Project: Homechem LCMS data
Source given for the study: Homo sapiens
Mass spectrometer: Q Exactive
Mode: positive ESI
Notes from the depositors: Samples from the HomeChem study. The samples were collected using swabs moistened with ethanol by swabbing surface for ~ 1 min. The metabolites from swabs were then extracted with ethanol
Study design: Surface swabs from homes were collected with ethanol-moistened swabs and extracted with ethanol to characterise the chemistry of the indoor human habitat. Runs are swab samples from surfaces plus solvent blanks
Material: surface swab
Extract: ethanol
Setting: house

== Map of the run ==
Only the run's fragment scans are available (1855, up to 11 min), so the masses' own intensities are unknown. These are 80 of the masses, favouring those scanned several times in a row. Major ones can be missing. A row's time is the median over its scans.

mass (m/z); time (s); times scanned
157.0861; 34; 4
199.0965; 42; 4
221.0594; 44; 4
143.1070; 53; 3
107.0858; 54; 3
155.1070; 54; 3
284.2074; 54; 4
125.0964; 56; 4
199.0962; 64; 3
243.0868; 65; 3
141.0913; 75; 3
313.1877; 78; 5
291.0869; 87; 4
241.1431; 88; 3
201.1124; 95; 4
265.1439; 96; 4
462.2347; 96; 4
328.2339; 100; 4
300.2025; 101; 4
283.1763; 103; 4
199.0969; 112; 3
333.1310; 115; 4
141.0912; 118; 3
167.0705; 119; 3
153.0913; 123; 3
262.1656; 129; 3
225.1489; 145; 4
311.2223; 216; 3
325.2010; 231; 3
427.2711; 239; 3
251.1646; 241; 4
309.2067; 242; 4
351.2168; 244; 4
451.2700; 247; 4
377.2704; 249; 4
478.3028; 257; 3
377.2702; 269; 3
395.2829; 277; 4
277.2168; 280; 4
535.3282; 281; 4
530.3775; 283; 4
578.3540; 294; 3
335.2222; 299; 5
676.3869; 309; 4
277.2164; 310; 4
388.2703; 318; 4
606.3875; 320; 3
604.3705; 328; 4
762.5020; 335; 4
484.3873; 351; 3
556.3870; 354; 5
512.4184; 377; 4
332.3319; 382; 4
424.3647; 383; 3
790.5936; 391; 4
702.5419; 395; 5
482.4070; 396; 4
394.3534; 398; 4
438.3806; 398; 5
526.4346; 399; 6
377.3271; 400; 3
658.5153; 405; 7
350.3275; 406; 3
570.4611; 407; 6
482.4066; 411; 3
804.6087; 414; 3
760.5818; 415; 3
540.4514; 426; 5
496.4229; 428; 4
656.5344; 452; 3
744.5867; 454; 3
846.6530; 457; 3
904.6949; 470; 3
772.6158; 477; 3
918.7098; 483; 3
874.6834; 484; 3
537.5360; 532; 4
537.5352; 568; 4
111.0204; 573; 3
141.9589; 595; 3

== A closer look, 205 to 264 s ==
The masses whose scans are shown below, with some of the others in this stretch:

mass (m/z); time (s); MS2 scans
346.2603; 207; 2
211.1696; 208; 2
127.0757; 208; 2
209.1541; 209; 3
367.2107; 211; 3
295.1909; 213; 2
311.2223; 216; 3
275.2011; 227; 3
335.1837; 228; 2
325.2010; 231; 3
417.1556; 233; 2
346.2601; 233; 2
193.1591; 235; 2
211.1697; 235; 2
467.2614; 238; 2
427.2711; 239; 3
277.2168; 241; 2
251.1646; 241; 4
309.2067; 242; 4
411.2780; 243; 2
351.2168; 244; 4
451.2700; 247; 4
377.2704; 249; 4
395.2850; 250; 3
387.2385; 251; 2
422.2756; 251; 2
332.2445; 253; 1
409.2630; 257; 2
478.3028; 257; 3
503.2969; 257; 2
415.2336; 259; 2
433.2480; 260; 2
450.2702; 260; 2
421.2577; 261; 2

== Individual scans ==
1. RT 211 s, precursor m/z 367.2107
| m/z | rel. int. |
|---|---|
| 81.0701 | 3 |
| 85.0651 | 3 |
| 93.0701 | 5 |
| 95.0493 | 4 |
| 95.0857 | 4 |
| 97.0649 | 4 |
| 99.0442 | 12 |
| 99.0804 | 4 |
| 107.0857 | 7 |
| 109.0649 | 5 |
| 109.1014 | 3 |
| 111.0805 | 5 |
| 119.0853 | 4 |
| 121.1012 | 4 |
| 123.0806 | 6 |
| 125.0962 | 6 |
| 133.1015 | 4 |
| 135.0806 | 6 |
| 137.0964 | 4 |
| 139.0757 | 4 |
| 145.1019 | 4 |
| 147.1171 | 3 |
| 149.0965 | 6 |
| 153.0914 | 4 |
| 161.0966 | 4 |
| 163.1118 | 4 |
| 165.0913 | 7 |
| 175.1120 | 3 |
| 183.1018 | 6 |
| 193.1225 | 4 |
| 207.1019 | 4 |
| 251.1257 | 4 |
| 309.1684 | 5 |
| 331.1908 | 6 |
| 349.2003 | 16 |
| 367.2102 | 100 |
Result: Tentative composition C20H31O6+. A better scan would help confirm this.
Peaks: m/z 367.2102 precursor; m/z 331.1908 C20H27O4+ loss of 2 H2O; m/z 207.1019 C12H15O3+ loss of C8H16O3; m/z 193.1225 C12H17O2+ loss of C8H14O4; m/z 183.1018 C10H15O3+ loss of C10H16O3; m/z 175.1120 C12H15O+ loss of C8H16O5; m/z 165.0913 C10H13O2+; m/z 163.1118 C11H15O+; m/z 161.0966 C11H13O+; m/z 153.0914 C9H13O2+; m/z 149.0965 C10H13O+; m/z 147.1171 C11H15+; m/z 145.1019 C11H13+; m/z 139.0757 C8H11O2+; m/z 137.0964 C9H13O+; m/z 135.0806 C9H11O+; m/z 133.1015 C10H13+; m/z 125.0962 C8H13O+; m/z 123.0806 C8H11O+; m/z 121.1012 C9H13+; m/z 119.0853 C9H11+; m/z 111.0805 C7H11O+; m/z 109.1014 C8H13+; m/z 109.0649 C7H9O+; m/z 107.0857 C8H11+; m/z 99.0804 C6H11O+; m/z 99.0442 C5H7O2+; m/z 97.0649 C6H9O+; m/z 95.0857 C7H11+; m/z 95.0493 C6H7O+; m/z 93.0701 C7H9+; m/z 85.0651 C5H9O+; m/z 81.0701 C6H9+

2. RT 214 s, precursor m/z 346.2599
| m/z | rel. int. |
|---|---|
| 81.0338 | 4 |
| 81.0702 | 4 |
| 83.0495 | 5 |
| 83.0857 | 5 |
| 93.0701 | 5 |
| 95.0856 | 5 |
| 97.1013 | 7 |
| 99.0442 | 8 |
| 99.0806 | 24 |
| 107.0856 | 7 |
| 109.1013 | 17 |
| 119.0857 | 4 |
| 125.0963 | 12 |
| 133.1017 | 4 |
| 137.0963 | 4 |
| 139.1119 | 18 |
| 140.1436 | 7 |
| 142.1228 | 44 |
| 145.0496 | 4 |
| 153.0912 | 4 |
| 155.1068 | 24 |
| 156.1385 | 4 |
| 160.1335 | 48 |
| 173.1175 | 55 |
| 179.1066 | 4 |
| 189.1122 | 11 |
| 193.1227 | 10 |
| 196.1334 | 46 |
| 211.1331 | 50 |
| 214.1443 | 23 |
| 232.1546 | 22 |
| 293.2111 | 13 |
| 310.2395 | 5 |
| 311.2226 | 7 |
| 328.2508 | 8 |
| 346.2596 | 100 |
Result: Ion C18H36NO5+, likely [M+H]+ of C18H35NO5; structure open.
Peaks: m/z 346.2596 precursor; m/z 311.2226 C18H31O4+ loss of H2O + NH3; m/z 293.2111 C18H29O3+ loss of 2 H2O + NH3; m/z 232.1546 C11H22NO4+ loss of C7H14O; m/z 214.1443 C11H20NO3+ loss of C7H16O2; m/z 189.1122 C9H17O4+ loss of C9H19NO; m/z 179.1066 C11H15O2+; m/z 173.1175 C9H17O3+ loss of C9H19NO2; m/z 160.1335 C8H18NO2+ loss of C10H18O3; m/z 156.1385 C9H18NO+ loss of C9H18O4; m/z 155.1068 C9H15O2+ loss of C9H21NO3; m/z 153.0912 C9H13O2+; m/z 145.0496 C6H9O4+; m/z 142.1228 C8H16NO+; m/z 140.1436 C9H18N+; m/z 139.1119 C9H15O+; m/z 137.0963 C9H13O+; m/z 133.1017 C10H13+; m/z 125.0963 C8H13O+; m/z 119.0857 C9H11+; m/z 109.1013 C8H13+; m/z 107.0856 C8H11+; m/z 99.0806 C6H11O+; m/z 99.0442 C5H7O2+; m/z 97.1013 C7H13+; m/z 95.0856 C7H11+; m/z 93.0701 C7H9+; m/z 83.0857 C6H11+; m/z 83.0495 C5H7O+; m/z 81.0702 C6H9+; m/z 81.0338 C5H5O+

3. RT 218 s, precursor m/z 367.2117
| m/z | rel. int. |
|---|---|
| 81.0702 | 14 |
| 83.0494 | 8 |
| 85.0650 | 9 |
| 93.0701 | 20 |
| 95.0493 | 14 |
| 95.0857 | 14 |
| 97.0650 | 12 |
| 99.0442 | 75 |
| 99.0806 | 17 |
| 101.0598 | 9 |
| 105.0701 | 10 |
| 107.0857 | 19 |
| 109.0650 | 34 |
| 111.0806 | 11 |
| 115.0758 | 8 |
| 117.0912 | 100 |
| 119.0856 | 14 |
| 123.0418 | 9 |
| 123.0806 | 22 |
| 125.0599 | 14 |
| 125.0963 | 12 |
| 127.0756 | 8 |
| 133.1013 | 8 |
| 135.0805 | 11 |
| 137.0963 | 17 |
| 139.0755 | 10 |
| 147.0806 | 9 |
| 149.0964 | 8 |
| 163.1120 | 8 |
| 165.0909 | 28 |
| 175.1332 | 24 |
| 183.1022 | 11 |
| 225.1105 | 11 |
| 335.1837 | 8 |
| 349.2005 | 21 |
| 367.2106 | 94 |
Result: Tentative composition C20H31O6+. A better scan would help confirm this.
Peaks: m/z 367.2106 precursor; m/z 349.2005 C20H29O5+ loss of H2O; m/z 183.1022 C10H15O3+ loss of C10H16O3; m/z 175.1332 C9H19O3+ loss of C11H12O3; m/z 165.0909 C10H13O2+; m/z 163.1120 C11H15O+; m/z 149.0964 C10H13O+; m/z 147.0806 C10H11O+; m/z 139.0755 C8H11O2+; m/z 137.0963 C9H13O+; m/z 135.0805 C9H11O+; m/z 133.1013 C10H13+; m/z 127.0756 C7H11O2+; m/z 125.0963 C8H13O+; m/z 125.0599 C7H9O2+; m/z 123.0806 C8H11O+; m/z 119.0856 C9H11+; m/z 117.0912 C6H13O2+; m/z 115.0758 C6H11O2+; m/z 111.0806 C7H11O+; m/z 109.0650 C7H9O+; m/z 107.0857 C8H11+; m/z 105.0701 C8H9+; m/z 101.0598 C5H9O2+; m/z 99.0806 C6H11O+; m/z 99.0442 C5H7O2+; m/z 97.0650 C6H9O+; m/z 95.0857 C7H11+; m/z 95.0493 C6H7O+; m/z 93.0701 C7H9+; m/z 85.0650 C5H9O+; m/z 83.0494 C5H7O+; m/z 81.0702 C6H9+

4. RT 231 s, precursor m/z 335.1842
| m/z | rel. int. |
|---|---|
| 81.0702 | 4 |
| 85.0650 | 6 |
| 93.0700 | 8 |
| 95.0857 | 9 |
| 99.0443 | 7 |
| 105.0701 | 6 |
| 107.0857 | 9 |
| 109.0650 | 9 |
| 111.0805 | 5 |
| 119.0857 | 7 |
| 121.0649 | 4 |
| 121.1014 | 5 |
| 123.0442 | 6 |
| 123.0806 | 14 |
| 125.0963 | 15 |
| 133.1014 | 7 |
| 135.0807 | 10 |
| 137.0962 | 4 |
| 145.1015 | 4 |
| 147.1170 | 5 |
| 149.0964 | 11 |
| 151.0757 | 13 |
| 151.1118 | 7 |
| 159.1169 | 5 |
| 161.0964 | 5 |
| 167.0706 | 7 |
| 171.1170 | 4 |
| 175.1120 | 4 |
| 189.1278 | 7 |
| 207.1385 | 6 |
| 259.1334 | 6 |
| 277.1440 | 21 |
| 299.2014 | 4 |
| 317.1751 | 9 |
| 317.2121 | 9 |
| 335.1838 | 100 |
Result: Ion C17H28NaO5+, likely [M+Na]+ of C17H28O5; structure open. A better scan would help confirm this.
Peaks: m/z 335.1838 precursor; m/z 207.1385 C13H19O2+ loss of C4H9NaO3; m/z 189.1278 C13H17O+; m/z 175.1120 C12H15O+; m/z 171.1170 C13H15+; m/z 167.0706 C9H11O3+ loss of C8H17NaO2; m/z 161.0964 C11H13O+; m/z 159.1169 C12H15+; m/z 151.1118 C10H15O+ loss of C7H13NaO4; m/z 151.0757 C9H11O2+ loss of C8H17NaO3; m/z 149.0964 C10H13O+ loss of C7H15NaO4; m/z 147.1170 C11H15+ loss of C6H13NaO5; m/z 145.1015 C11H13+; m/z 137.0962 C9H13O+ loss of C8H15NaO4; m/z 135.0807 C9H11O+; m/z 133.1014 C10H13+; m/z 125.0963 C8H13O+; m/z 123.0806 C8H11O+; m/z 123.0442 C7H7O2+; m/z 121.1014 C9H13+; m/z 121.0649 C8H9O+; m/z 119.0857 C9H11+; m/z 111.0805 C7H11O+; m/z 109.0650 C7H9O+; m/z 107.0857 C8H11+; m/z 105.0701 C8H9+; m/z 99.0443 C5H7O2+; m/z 95.0857 C7H11+; m/z 93.0700 C7H9+; m/z 85.0650 C5H9O+; m/z 81.0702 C6H9+

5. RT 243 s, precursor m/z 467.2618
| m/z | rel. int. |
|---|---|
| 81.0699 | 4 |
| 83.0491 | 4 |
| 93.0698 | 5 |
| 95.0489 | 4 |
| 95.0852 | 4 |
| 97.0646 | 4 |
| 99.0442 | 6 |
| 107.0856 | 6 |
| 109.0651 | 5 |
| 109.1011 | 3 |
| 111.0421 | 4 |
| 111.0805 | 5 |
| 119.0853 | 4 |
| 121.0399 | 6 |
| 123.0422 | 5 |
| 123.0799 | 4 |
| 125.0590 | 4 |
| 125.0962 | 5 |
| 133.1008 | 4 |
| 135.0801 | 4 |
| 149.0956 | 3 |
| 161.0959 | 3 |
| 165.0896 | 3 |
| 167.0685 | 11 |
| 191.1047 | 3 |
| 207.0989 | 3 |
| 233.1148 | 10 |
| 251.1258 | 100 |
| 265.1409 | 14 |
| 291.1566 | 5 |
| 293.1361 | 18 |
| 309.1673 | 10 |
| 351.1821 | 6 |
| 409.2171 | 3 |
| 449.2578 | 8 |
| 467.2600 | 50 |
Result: Tentative composition C23H40NaO8+. A better scan would help confirm this.
Peaks: m/z 467.2600 precursor; m/z 309.1673 C15H26NaO5+ loss of C8H14O3; m/z 293.1361 C14H22NaO5+ loss of C9H18O3; m/z 291.1566 C15H24NaO4+ loss of C8H16O4; m/z 265.1409 C13H22NaO4+; m/z 251.1258 C12H20NaO4+; m/z 233.1148 C12H18NaO3+; m/z 167.0685 C7H12NaO3+; m/z 135.0801 C9H11O+; m/z 125.0962 C8H13O+; m/z 123.0799 C8H11O+; m/z 123.0422 C5H8NaO2+; m/z 111.0805 C7H11O+; m/z 109.0651 C7H9O+; m/z 107.0856 C8H11+; m/z 99.0442 C5H7O2+; m/z 95.0489 C6H7O+; m/z 93.0698 C7H9+; m/z 81.0699 C6H9+

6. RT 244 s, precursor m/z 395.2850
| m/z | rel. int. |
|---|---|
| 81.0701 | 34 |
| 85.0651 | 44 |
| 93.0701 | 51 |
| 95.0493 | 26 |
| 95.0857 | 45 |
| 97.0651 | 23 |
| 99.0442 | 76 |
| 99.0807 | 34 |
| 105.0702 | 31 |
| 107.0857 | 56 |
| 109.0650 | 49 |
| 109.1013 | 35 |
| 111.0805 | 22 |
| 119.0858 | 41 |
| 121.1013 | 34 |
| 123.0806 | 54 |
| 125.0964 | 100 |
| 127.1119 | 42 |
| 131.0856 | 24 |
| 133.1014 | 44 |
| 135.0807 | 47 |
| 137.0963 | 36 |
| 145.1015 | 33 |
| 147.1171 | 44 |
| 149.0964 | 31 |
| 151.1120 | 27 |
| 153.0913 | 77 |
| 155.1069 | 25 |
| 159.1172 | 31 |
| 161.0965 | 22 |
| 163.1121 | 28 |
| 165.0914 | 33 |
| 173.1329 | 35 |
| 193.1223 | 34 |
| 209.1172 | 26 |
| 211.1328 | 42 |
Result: By mass alone: 173.1329 C13H17+, 163.1121 C11H15O+, 159.1172 C12H15+, 155.1069 C9H15O2+, 151.1120 C10H15O+, 149.0964 C10H13O+, 147.1171 C11H15+, 145.1015 C11H13+, 137.0963 C9H13O+, 135.0807 C9H11O+, 133.1014 C10H13+, 131.0856 C10H11+, 127.1119 C8H15O+, 125.0964 C8H13O+, 123.0806 C8H11O+, 121.1013 C9H13+, 119.0858 C9H11+, 111.0805 C7H11O+, 109.1013 C8H13+, 109.0650 C7H9O+, 107.0857 C8H11+, 105.0702 C8H9+, 99.0807 C6H11O+, 99.0442 C5H7O2+, 97.0651 C6H9O+, 95.0857 C7H11+, 95.0493 C6H7O+, 93.0701 C7H9+, 85.0651 C5H9O+, 81.0701 C6H9+.

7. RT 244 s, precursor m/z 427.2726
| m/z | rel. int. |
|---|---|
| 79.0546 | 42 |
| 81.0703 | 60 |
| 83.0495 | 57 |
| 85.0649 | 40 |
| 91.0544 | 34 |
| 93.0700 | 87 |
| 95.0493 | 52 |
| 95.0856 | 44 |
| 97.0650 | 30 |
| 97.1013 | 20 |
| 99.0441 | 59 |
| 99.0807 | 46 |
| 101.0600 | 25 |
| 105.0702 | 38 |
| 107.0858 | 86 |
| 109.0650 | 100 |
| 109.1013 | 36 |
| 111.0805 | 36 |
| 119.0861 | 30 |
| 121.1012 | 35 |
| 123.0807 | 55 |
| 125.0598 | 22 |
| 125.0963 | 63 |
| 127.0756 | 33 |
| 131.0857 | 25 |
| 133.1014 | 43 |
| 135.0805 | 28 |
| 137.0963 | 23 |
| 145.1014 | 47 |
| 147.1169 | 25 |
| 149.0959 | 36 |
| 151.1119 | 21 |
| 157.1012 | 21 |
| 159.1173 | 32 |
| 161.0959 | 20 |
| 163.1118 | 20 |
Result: By mass alone: 163.1118 C11H15O+, 159.1173 C12H15+, 157.1012 C12H13+, 151.1119 C10H15O+, 149.0959 C10H13O+, 147.1169 C11H15+, 145.1014 C11H13+, 137.0963 C9H13O+, 135.0805 C9H11O+, 133.1014 C10H13+, 131.0857 C10H11+, 127.0756 C7H11O2+, 125.0963 C8H13O+, 125.0598 C7H9O2+, 123.0807 C8H11O+, 121.1012 C9H13+, 119.0861 C9H11+, 111.0805 C7H11O+, 109.1013 C8H13+, 109.0650 C7H9O+, 107.0858 C8H11+, 105.0702 C8H9+, 101.0600 C5H9O2+, 99.0807 C6H11O+, 99.0441 C5H7O2+, 97.1013 C7H13+, 97.0650 C6H9O+, 95.0856 C7H11+, 95.0493 C6H7O+, 93.0700 C7H9+, 91.0544 C7H7+, 85.0649 C5H9O+, 83.0495 C5H7O+, 81.0703 C6H9+, 79.0546 C6H7+.

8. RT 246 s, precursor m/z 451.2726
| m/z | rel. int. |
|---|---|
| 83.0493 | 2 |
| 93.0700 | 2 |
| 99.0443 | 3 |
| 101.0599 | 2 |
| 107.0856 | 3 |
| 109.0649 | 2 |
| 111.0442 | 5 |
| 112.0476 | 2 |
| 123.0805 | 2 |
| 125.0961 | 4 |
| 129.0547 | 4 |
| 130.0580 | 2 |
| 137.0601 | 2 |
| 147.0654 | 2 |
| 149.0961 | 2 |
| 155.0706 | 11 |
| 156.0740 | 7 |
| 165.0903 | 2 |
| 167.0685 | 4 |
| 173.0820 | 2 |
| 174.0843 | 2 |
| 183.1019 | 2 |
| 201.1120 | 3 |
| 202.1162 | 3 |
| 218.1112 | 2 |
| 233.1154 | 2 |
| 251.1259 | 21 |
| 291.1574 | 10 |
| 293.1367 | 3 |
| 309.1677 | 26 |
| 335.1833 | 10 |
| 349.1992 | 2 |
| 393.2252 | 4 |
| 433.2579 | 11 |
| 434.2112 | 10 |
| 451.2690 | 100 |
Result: By mass alone: 155.0706 C8H11O3+, 149.0961 C10H13O+, 147.0654 C6H11O4+, 137.0601 C8H9O2+, 129.0547 C6H9O3+, 125.0961 C8H13O+, 123.0805 C8H11O+, 111.0442 C6H7O2+, 109.0649 C7H9O+, 107.0856 C8H11+, 101.0599 C5H9O2+, 99.0443 C5H7O2+, 93.0700 C7H9+, 83.0493 C5H7O+.

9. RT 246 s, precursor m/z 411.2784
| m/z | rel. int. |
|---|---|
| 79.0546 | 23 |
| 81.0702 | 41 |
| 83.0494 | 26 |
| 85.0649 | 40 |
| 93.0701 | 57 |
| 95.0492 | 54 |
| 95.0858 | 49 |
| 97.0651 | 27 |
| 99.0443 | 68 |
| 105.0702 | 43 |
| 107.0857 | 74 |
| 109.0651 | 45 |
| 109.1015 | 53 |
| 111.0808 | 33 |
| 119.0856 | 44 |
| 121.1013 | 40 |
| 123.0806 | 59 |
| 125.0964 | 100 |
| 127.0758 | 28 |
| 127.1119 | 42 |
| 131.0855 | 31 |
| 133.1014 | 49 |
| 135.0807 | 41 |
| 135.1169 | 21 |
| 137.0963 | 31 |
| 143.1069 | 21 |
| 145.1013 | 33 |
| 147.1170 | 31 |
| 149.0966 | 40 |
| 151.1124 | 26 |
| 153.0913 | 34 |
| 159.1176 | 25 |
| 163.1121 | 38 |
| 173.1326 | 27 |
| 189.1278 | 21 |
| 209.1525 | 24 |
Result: By mass alone: 173.1326 C13H17+, 163.1121 C11H15O+, 159.1176 C12H15+, 151.1124 C10H15O+, 149.0966 C10H13O+, 147.1170 C11H15+, 145.1013 C11H13+, 143.1069 C8H15O2+, 137.0963 C9H13O+, 135.1169 C10H15+, 135.0807 C9H11O+, 133.1014 C10H13+, 131.0855 C10H11+, 127.1119 C8H15O+, 127.0758 C7H11O2+, 125.0964 C8H13O+, 123.0806 C8H11O+, 121.1013 C9H13+, 119.0856 C9H11+, 111.0808 C7H11O+, 109.1015 C8H13+, 109.0651 C7H9O+, 107.0857 C8H11+, 105.0702 C8H9+, 99.0443 C5H7O2+, 97.0651 C6H9O+, 95.0858 C7H11+, 95.0492 C6H7O+, 93.0701 C7H9+, 85.0649 C5H9O+, 83.0494 C5H7O+, 81.0702 C6H9+, 79.0546 C6H7+. Ranked ion formulas (unconfirmed): C20H43O6S+, score 0.11.

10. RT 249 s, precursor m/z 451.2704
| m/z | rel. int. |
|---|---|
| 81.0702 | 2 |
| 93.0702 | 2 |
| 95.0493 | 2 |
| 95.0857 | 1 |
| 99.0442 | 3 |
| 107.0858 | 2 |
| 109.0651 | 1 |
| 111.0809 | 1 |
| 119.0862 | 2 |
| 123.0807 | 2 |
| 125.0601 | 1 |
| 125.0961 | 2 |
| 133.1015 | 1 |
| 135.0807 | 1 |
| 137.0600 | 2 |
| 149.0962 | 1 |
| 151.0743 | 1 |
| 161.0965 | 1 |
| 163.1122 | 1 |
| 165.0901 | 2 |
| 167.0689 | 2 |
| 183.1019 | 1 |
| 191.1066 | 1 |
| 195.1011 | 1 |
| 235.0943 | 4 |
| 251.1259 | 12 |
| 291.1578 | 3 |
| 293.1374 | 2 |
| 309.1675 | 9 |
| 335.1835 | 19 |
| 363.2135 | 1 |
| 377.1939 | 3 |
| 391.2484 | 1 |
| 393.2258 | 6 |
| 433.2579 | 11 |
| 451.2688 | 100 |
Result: By mass alone: 163.1122 C11H15O+, 149.0962 C10H13O+, 135.0807 C9H11O+, 133.1015 C10H13+, 125.0961 C8H13O+, 125.0601 C7H9O2+, 123.0807 C8H11O+, 119.0862 C9H11+, 111.0809 C7H11O+, 109.0651 C7H9O+, 107.0858 C8H11+, 99.0442 C5H7O2+, 95.0857 C7H11+, 95.0493 C6H7O+, 93.0702 C7H9+, 81.0702 C6H9+.

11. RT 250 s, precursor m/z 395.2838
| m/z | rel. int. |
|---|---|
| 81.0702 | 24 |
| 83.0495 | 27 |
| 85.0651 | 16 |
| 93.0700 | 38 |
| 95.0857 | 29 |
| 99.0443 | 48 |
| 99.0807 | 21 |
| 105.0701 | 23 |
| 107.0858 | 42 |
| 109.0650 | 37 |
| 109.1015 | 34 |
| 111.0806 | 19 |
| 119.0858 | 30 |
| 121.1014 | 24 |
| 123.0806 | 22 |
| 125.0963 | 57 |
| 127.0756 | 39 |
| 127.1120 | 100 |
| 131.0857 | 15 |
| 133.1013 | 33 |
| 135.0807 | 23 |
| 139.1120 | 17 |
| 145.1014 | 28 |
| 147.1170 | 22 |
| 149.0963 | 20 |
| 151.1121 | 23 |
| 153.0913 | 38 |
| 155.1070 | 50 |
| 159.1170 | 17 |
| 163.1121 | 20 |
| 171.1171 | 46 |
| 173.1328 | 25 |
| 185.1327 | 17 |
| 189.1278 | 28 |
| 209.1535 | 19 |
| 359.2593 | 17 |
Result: By mass alone: 173.1328 C13H17+, 171.1171 C13H15+, 163.1121 C11H15O+, 159.1170 C12H15+, 155.1070 C9H15O2+, 153.0913 C9H13O2+, 151.1121 C10H15O+, 149.0963 C10H13O+, 147.1170 C11H15+, 145.1014 C11H13+, 139.1120 C9H15O+, 135.0807 C9H11O+, 133.1013 C10H13+, 131.0857 C10H11+, 127.1120 C8H15O+, 127.0756 C7H11O2+, 125.0963 C8H13O+, 123.0806 C8H11O+, 121.1014 C9H13+, 119.0858 C9H11+, 111.0806 C7H11O+, 109.1015 C8H13+, 109.0650 C7H9O+, 107.0858 C8H11+, 105.0701 C8H9+, 99.0807 C6H11O+, 99.0443 C5H7O2+, 95.0857 C7H11+, 93.0700 C7H9+, 85.0651 C5H9O+, 83.0495 C5H7O+, 81.0702 C6H9+. Ranked ion formulas (unconfirmed): C20H43O5S+, score 0.19.

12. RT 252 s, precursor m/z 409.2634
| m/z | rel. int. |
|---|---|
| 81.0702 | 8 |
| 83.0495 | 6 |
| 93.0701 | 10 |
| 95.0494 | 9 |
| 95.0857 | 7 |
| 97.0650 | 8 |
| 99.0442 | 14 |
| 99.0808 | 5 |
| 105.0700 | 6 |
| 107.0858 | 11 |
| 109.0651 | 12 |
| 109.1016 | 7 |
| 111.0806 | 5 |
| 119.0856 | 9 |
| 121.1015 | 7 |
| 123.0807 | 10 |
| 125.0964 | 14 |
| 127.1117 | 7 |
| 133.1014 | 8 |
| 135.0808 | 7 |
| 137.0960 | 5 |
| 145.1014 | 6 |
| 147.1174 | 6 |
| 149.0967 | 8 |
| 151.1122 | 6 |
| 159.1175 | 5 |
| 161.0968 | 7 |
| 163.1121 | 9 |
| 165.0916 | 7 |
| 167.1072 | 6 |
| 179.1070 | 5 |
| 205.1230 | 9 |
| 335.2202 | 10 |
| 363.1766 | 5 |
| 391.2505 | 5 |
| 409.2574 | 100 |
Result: Tentative composition C19H38NO8+.

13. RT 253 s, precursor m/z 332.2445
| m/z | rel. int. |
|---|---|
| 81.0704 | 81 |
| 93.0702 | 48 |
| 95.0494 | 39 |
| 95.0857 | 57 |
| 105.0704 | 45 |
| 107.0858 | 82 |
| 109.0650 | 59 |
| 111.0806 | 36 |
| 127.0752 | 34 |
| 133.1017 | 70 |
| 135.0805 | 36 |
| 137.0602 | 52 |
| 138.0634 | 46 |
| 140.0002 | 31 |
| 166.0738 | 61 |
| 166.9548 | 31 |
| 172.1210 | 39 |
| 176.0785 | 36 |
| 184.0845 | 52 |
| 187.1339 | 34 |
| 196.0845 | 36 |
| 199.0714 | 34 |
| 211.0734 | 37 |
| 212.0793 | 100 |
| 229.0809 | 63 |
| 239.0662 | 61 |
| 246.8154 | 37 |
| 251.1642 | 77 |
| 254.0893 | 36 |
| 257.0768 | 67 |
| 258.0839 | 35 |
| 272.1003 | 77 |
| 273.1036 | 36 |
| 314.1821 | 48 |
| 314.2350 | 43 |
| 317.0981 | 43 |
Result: Tentative composition C17H34NO5+. A better scan would help confirm this.

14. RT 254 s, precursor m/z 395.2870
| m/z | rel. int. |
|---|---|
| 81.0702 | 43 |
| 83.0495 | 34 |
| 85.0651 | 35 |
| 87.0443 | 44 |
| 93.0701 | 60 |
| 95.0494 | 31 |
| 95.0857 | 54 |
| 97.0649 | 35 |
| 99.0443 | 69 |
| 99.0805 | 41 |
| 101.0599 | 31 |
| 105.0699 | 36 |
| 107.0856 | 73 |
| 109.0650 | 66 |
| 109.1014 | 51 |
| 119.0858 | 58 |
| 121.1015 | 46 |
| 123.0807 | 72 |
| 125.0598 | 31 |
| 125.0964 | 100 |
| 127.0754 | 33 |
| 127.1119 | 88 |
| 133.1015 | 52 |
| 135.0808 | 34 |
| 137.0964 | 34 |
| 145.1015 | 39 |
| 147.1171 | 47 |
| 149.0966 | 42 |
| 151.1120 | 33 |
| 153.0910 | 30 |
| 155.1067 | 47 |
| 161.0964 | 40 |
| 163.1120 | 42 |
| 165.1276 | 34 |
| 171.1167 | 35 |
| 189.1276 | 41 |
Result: By mass alone: 171.1167 C13H15+, 165.1276 C11H17O+, 163.1120 C11H15O+, 155.1067 C9H15O2+, 151.1120 C10H15O+, 149.0966 C10H13O+, 147.1171 C11H15+, 145.1015 C11H13+, 137.0964 C9H13O+, 135.0808 C9H11O+, 133.1015 C10H13+, 127.1119 C8H15O+, 127.0754 C7H11O2+, 125.0964 C8H13O+, 125.0598 C7H9O2+, 123.0807 C8H11O+, 121.1015 C9H13+, 119.0858 C9H11+, 109.1014 C8H13+, 109.0650 C7H9O+, 107.0856 C8H11+, 105.0699 C8H9+, 101.0599 C5H9O2+, 99.0805 C6H11O+, 99.0443 C5H7O2+, 97.0649 C6H9O+, 95.0857 C7H11+, 95.0494 C6H7O+, 93.0701 C7H9+, 87.0443 C4H7O2+, 85.0651 C5H9O+, 83.0495 C5H7O+, 81.0702 C6H9+.

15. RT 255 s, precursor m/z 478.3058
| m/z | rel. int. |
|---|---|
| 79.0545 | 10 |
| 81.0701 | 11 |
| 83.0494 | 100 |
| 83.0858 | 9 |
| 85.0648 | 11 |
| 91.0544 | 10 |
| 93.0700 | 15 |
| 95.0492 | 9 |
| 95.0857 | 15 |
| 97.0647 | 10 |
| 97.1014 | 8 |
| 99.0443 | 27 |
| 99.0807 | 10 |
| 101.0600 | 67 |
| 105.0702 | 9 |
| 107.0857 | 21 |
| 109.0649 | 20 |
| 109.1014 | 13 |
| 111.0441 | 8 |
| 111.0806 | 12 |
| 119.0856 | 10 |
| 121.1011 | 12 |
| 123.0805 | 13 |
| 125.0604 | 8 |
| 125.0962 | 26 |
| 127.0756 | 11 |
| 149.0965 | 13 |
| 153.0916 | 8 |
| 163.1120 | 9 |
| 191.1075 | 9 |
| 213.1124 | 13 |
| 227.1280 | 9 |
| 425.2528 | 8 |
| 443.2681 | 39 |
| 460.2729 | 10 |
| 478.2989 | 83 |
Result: Losses from the precursor: H2O + NH3 to 443.2681. By mass alone: 163.1120 C11H15O+, 153.0916 C9H13O2+, 149.0965 C10H13O+, 127.0756 C7H11O2+, 125.0962 C8H13O+, 125.0604 C7H9O2+, 123.0805 C8H11O+, 121.1011 C9H13+, 119.0856 C9H11+, 111.0806 C7H11O+, 111.0441 C6H7O2+, 109.1014 C8H13+, 109.0649 C7H9O+, 107.0857 C8H11+, 105.0702 C8H9+, 101.0600 C5H9O2+, 99.0807 C6H11O+, 99.0443 C5H7O2+, 97.1014 C7H13+, 97.0647 C6H9O+, 95.0857 C7H11+, 95.0492 C6H7O+, 93.0700 C7H9+, 91.0544 C7H7+, 85.0648 C5H9O+, 83.0858 C6H11+, 83.0494 C5H7O+, 81.0701 C6H9+, 79.0545 C6H7+.

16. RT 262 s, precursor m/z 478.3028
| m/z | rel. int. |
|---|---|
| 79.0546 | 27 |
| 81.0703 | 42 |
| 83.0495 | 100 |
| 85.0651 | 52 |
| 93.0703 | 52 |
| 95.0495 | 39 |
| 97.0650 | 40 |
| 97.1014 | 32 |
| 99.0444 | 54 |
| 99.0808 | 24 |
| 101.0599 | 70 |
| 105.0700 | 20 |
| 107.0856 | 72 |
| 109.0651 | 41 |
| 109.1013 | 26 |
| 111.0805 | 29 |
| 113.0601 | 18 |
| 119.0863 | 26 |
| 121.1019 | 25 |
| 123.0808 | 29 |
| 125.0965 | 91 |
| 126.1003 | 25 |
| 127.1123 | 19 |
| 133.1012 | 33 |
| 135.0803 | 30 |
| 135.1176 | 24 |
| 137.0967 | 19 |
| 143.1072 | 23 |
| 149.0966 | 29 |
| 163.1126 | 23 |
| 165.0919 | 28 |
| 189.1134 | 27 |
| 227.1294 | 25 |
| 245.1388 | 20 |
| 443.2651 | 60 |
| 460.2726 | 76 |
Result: Tentative composition C23H44NO9+.
Peaks: m/z 443.2651 C23H39O8+ loss of H2O + NH3; m/z 245.1388 C12H21O5+; m/z 189.1134 C9H17O4+; m/z 165.0919 C10H13O2+; m/z 163.1126 C11H15O+; m/z 149.0966 C10H13O+; m/z 143.1072 C8H15O2+; m/z 137.0967 C9H13O+; m/z 135.1176 C10H15+; m/z 135.0803 C9H11O+; m/z 133.1012 C10H13+; m/z 127.1123 C8H15O+; m/z 125.0965 C8H13O+; m/z 123.0808 C8H11O+; m/z 121.1019 C9H13+; m/z 119.0863 C9H11+; m/z 113.0601 C6H9O2+; m/z 111.0805 C7H11O+; m/z 109.1013 C8H13+; m/z 109.0651 C7H9O+; m/z 107.0856 C8H11+; m/z 105.0700 C8H9+; m/z 101.0599 C5H9O2+; m/z 99.0808 C6H11O+; m/z 99.0444 C5H7O2+; m/z 97.1014 C7H13+; m/z 97.0650 C6H9O+; m/z 95.0495 C6H7O+; m/z 93.0703 C7H9+; m/z 85.0651 C5H9O+; m/z 83.0495 C5H7O+; m/z 81.0703 C6H9+; m/z 79.0546 C6H7+

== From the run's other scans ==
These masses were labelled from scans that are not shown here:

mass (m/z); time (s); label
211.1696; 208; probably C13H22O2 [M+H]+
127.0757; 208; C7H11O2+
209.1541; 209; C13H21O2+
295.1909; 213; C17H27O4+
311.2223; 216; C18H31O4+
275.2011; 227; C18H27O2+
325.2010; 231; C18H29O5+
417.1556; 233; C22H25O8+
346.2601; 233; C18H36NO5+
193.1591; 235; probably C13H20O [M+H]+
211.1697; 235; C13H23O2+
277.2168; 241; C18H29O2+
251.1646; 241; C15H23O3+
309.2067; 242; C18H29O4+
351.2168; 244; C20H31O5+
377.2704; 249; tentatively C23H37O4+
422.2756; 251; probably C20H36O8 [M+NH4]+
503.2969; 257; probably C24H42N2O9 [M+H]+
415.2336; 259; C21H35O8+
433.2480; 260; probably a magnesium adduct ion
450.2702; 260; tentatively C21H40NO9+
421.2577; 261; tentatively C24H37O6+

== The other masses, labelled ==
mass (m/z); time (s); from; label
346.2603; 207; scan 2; probably C18H35NO5 [M+H]+
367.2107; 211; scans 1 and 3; tentatively C20H31O6+
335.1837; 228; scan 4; probably C17H28O5 [M+Na]+
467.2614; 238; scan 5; tentatively C23H40NaO8+
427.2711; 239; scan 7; not assigned
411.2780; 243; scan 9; not assigned
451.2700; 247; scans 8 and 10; not assigned
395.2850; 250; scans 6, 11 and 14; not assigned
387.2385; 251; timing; probably [M+H-H2O]+ of the molecule that gives 422.2756 (C20H36O8)
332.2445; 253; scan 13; tentatively C17H34NO5+
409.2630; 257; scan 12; perhaps an isotope peak of C19H38NO8+
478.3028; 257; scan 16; tentatively C23H44NO9+

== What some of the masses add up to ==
- At 251 s, 2 masses probably come from one molecule, C20H36O8: 422.2756 [M+NH4]+ and 387.2385 [M+H-H2O]+.